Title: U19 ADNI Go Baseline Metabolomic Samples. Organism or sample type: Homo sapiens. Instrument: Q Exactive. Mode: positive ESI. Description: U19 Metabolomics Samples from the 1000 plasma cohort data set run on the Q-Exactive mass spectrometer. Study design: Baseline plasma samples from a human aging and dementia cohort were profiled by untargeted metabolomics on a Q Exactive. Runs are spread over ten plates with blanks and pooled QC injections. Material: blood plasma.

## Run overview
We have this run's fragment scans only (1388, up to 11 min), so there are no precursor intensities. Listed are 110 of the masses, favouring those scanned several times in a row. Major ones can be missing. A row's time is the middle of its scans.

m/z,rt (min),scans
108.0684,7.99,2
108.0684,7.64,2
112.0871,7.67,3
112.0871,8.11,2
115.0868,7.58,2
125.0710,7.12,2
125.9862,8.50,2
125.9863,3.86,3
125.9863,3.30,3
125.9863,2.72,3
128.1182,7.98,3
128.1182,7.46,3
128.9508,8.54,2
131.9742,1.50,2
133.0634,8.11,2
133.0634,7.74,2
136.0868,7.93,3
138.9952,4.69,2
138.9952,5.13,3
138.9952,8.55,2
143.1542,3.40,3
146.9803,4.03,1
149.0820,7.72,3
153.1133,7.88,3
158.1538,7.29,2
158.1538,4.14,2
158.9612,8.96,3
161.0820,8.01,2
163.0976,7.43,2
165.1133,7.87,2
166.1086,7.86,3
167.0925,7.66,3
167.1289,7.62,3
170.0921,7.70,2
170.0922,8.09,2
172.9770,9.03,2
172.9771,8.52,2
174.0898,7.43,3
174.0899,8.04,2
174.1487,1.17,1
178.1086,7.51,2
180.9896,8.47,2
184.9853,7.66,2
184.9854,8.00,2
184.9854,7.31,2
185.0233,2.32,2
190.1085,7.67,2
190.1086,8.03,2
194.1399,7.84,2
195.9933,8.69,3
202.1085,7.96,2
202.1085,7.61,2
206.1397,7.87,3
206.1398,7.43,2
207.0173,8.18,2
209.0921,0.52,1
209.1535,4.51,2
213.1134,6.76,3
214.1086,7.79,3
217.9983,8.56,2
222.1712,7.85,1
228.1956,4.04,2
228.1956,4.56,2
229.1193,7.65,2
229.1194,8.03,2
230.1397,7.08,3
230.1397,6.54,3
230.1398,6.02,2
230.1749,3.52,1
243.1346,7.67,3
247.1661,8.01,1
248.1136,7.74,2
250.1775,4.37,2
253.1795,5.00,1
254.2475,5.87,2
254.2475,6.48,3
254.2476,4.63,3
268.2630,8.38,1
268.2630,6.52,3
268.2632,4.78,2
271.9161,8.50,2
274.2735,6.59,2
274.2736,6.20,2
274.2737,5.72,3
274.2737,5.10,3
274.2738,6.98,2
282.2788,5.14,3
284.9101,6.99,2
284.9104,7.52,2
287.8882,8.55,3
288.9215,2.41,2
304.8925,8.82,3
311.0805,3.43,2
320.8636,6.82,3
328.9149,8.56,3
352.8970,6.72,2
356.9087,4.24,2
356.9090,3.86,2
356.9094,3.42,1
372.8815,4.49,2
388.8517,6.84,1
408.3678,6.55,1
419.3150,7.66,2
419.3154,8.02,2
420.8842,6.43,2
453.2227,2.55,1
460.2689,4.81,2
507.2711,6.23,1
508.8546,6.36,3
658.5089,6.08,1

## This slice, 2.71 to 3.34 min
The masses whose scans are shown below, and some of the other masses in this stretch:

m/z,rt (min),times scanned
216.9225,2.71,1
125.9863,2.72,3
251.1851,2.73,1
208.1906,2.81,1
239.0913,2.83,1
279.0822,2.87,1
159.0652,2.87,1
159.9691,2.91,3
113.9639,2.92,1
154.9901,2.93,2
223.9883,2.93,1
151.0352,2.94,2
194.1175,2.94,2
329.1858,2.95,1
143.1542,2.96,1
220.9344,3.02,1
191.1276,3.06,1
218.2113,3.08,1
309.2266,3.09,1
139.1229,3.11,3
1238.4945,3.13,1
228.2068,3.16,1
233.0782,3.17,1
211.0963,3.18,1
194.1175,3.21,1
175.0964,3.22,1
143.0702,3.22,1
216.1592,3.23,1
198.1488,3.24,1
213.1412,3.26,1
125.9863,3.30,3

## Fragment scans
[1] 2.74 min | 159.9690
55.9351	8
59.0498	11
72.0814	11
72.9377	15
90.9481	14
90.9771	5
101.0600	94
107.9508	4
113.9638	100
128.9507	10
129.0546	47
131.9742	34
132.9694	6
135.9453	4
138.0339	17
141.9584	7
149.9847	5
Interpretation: Likely inorganic or metal-containing ion.

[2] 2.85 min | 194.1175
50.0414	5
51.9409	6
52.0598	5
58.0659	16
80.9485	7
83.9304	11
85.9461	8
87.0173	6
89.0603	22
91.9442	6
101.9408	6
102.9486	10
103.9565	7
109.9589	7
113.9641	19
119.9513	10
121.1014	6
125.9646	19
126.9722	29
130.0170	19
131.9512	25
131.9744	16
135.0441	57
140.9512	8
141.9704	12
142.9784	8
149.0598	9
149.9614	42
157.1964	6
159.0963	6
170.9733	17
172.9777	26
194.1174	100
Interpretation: Neutral losses: C2H7N to 149.0598, C3H9N to 135.0441. Composition C11H16NO2+; not identified further. A better scan would help confirm this. Some main peaks are unassigned, so the spectrum may be mixed.

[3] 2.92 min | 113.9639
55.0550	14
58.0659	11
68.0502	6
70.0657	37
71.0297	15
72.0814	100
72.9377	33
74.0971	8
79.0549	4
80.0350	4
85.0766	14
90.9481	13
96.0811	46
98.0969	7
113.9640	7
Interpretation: No formula scored well. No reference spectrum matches.

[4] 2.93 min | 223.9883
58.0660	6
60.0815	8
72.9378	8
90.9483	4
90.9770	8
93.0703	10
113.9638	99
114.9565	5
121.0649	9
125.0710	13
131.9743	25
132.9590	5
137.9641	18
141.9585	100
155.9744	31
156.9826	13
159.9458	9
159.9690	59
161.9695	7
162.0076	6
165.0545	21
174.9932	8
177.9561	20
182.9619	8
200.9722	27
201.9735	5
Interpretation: Likely inorganic or metal-containing ion.

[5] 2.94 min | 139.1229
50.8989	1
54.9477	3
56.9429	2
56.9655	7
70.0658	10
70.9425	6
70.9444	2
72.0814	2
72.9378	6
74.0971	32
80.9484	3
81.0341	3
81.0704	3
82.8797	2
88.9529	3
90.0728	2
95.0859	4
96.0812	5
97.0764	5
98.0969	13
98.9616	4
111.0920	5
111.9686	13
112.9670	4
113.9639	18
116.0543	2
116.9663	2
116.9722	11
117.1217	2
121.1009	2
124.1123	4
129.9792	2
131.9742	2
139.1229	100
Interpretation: Neutral losses: C2H4 to 111.0920, C3H6 to 97.0764. Best ion formula, uncertain: C8H15N2+. The call may need more than this one scan.

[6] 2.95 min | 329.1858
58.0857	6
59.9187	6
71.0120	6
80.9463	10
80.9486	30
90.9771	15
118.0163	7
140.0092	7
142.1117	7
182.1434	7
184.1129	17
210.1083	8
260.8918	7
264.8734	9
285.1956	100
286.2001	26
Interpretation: Neutral losses: CO2 to 285.1956. Ion C19H25N2O3+, likely [M+H]+ of C19H24N2O3; structure open.

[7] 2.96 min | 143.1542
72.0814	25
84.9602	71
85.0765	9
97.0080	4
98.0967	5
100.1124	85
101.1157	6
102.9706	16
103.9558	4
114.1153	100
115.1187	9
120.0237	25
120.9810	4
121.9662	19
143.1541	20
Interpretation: Ion C8H19N2+, likely [M+H]+ of C8H18N2; structure open.

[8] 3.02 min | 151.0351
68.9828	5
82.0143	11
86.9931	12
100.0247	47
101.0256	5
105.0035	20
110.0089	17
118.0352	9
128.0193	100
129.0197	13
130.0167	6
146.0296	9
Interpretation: Probably not a sample metabolite as such: magnesium adduct ion, MgC5H7N2O2+.

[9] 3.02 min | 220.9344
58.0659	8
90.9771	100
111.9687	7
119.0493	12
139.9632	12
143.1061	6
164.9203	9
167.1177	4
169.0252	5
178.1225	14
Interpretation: Likely inorganic or metal-containing ion.

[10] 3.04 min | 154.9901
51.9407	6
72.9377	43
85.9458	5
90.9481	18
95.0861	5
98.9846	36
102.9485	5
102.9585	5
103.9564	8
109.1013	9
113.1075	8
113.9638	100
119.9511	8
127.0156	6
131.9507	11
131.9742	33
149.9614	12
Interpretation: Likely inorganic or metal-containing ion.

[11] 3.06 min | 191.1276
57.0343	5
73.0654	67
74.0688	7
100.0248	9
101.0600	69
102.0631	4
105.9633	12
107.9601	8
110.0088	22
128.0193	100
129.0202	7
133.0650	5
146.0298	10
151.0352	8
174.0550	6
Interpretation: Ion C9H19O4+, likely [M+H]+ of C9H18O4; structure open. Some main peaks are unassigned, so the spectrum may be mixed.

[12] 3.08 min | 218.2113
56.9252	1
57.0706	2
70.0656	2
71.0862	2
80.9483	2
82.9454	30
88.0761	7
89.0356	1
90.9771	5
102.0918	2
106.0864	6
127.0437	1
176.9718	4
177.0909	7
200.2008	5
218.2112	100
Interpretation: Neutral losses: H2O to 200.2008. Composition C12H28NO2+; not identified further.

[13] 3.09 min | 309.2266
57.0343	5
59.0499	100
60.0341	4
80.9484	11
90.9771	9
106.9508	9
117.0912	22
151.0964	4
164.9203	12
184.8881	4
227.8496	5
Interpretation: Tentatively PPG (5), CC(O)COC(C)COC(C)COC(C)COC(C)CO (C15H32O6, [M+H]+). Likely class: Organooxygen compounds. A better scan would help confirm this.
Possible structures for C15H32O6 [M+H]+ (probability): PPG (5), CC(O)COC(C)COC(C)COC(C)COC(C)CO: 0.52 | CC(O)COC(C)COCC(C)OCC(C)OCC(C)O: 0.06 | other: 0.42

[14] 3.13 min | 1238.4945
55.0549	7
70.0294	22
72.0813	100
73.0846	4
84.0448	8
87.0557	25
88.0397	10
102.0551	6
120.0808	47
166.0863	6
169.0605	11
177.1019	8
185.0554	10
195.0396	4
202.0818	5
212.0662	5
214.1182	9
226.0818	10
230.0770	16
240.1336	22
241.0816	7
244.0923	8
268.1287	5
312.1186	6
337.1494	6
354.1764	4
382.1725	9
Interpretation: Low-mass fragments fit 169.0605 C7H9N2O3+, 120.0808 C8H10N+, 87.0557 C3H7N2O+, 72.0813 C4H10N+, 70.0294 C3H4NO+. No formula scored well. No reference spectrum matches.

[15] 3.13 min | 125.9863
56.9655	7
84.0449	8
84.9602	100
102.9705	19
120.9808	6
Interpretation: Probably not a sample metabolite as such: calcium adduct ion, CaC3H4NO2+.

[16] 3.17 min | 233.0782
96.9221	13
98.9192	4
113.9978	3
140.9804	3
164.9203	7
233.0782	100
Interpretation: Likely inorganic or metal-containing ion. A better scan would help confirm this.

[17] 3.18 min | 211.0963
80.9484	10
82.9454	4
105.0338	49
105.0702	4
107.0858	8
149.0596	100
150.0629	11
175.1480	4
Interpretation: Likely 2-(2-Hydroxyethoxy)ethyl benzoate, O=C(OCCOCCO)c1ccccc1 (C11H14O4, [M+H]+). Likely class: Benzene and substituted derivatives.
Possible structures for C11H14O4 [M+H]+ (probability): 2-(2-Hydroxyethoxy)ethyl benzoate, O=C(OCCOCCO)c1ccccc1: 0.73 | other: 0.27

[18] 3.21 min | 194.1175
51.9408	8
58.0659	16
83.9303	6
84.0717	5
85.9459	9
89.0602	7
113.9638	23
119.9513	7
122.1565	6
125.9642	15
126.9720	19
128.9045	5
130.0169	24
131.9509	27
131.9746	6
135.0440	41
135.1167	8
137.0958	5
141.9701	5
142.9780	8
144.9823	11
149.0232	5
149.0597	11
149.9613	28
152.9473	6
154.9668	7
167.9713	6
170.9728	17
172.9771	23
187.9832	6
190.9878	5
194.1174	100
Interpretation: Neutral losses: C2H7N to 149.0597, C3H9N to 135.0440. Composition C11H16NO2+; not identified further. A better scan would help confirm this. Some main peaks are unassigned, so the spectrum may be mixed.

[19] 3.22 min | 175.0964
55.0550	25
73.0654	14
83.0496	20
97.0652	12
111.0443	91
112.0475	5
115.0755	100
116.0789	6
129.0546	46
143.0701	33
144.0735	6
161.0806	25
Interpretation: Neutral losses: CH4O to 143.0701, C2H6O to 129.0546, C2H4O2 to 115.0755. Likely Dimethyl adipate, COC(=O)CCCCC(=O)OC (C8H14O4, [M+H]+). Likely class: Fatty Acyls.
Possible structures for C8H14O4 [M+H]+ (probability): Dimethyl adipate, COC(=O)CCCCC(=O)OC: 0.77 | other: 0.23

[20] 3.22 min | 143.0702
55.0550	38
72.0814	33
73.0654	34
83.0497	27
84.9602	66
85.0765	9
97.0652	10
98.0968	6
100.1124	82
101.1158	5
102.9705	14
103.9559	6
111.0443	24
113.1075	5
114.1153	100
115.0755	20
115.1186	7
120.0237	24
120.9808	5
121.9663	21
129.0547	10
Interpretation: Neutral losses: CO to 115.0755, CH4O to 111.0443, C2H4O2 to 83.0497. Composition C7H11O3+; not identified further. Possibly formed in the source. Some main peaks are unassigned, so the spectrum may be mixed.

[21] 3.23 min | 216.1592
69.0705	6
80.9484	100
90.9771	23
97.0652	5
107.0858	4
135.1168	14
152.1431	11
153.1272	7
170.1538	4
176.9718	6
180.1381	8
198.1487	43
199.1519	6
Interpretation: Neutral losses: H2O to 198.1487, CH2O2 + H2O to 152.1431. Composition C11H22NO3+; not identified further. Some main peaks are unassigned, so the spectrum may be mixed.

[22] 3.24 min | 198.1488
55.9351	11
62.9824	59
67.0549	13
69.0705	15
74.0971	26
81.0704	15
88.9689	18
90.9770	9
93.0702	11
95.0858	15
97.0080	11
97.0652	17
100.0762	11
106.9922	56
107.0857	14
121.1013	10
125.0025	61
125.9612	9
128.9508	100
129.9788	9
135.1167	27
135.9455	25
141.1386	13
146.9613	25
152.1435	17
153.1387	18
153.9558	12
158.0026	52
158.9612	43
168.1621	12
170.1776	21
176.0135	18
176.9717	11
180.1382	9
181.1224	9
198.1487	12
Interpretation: Neutral losses: CH2O2 to 152.1435, C3H9NO2 to 107.0857. Best ion formula, uncertain: C11H20NO2+. A better scan would help confirm this. Some main peaks are unassigned, so the spectrum may be mixed.

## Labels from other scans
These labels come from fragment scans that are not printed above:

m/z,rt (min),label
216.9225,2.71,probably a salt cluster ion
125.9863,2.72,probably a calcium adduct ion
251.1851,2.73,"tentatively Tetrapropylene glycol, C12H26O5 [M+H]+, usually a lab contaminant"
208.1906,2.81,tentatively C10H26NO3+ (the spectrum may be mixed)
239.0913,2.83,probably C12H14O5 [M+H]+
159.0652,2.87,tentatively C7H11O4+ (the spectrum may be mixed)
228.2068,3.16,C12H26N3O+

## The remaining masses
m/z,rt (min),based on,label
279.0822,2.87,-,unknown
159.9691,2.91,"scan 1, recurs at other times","probably an inorganic or metal-containing ion (perhaps background, or a peak's tail)"
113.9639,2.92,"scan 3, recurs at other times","unknown (perhaps background, or a peak's tail)"
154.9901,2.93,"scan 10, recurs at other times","probably an inorganic or metal-containing ion (perhaps background, or a peak's tail)"
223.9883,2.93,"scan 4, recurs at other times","probably an inorganic or metal-containing ion (perhaps background, or a peak's tail)"
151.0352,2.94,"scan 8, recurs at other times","probably a magnesium adduct ion (perhaps background, or a peak's tail)"
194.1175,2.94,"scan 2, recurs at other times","probably C11H16NO2+ (the spectrum may be mixed) (perhaps background, or a peak's tail)"
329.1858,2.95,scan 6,probably C19H24N2O3 [M+H]+
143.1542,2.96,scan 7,probably C8H18N2 [M+H]+
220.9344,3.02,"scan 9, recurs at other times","probably an inorganic or metal-containing ion (perhaps background, or a peak's tail)"
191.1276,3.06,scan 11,probably C9H18O4 [M+H]+ (the spectrum may be mixed)
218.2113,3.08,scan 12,probably C12H28NO2+
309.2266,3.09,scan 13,"tentatively PPG (5), C15H32O6 [M+H]+, usually a lab contaminant"
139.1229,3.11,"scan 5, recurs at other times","tentatively C8H15N2+ (perhaps background, or a peak's tail)"
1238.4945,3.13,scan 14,unknown
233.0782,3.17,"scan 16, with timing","probably [M+Na]+ of the molecule that gives 211.0963 (likely 2-(2-Hydroxyethoxy)ethyl benzoate), usually a lab contaminant"
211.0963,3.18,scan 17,"likely 2-(2-Hydroxyethoxy)ethyl benzoate, C11H14O4 [M+H]+, usually a lab contaminant"
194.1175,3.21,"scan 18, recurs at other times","probably C11H16NO2+ (the spectrum may be mixed) (perhaps background, or a peak's tail)"
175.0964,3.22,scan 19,"likely Dimethyl adipate, C8H14O4 [M+H]+, usually a lab contaminant"
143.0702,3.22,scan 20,probably C7H11O3+ (the spectrum may be mixed)
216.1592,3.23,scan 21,probably C11H22NO3+ (the spectrum may be mixed)
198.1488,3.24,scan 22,tentatively C11H20NO2+ (the spectrum may be mixed)
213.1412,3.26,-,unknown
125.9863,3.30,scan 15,probably a calcium adduct ion

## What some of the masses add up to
- At 3.18 min, 2 masses probably come from one molecule, likely 2-(2-Hydroxyethoxy)ethyl benzoate (C11H14O4), usually a lab contaminant: 211.0963 [M+H]+ and 233.0782 [M+Na]+.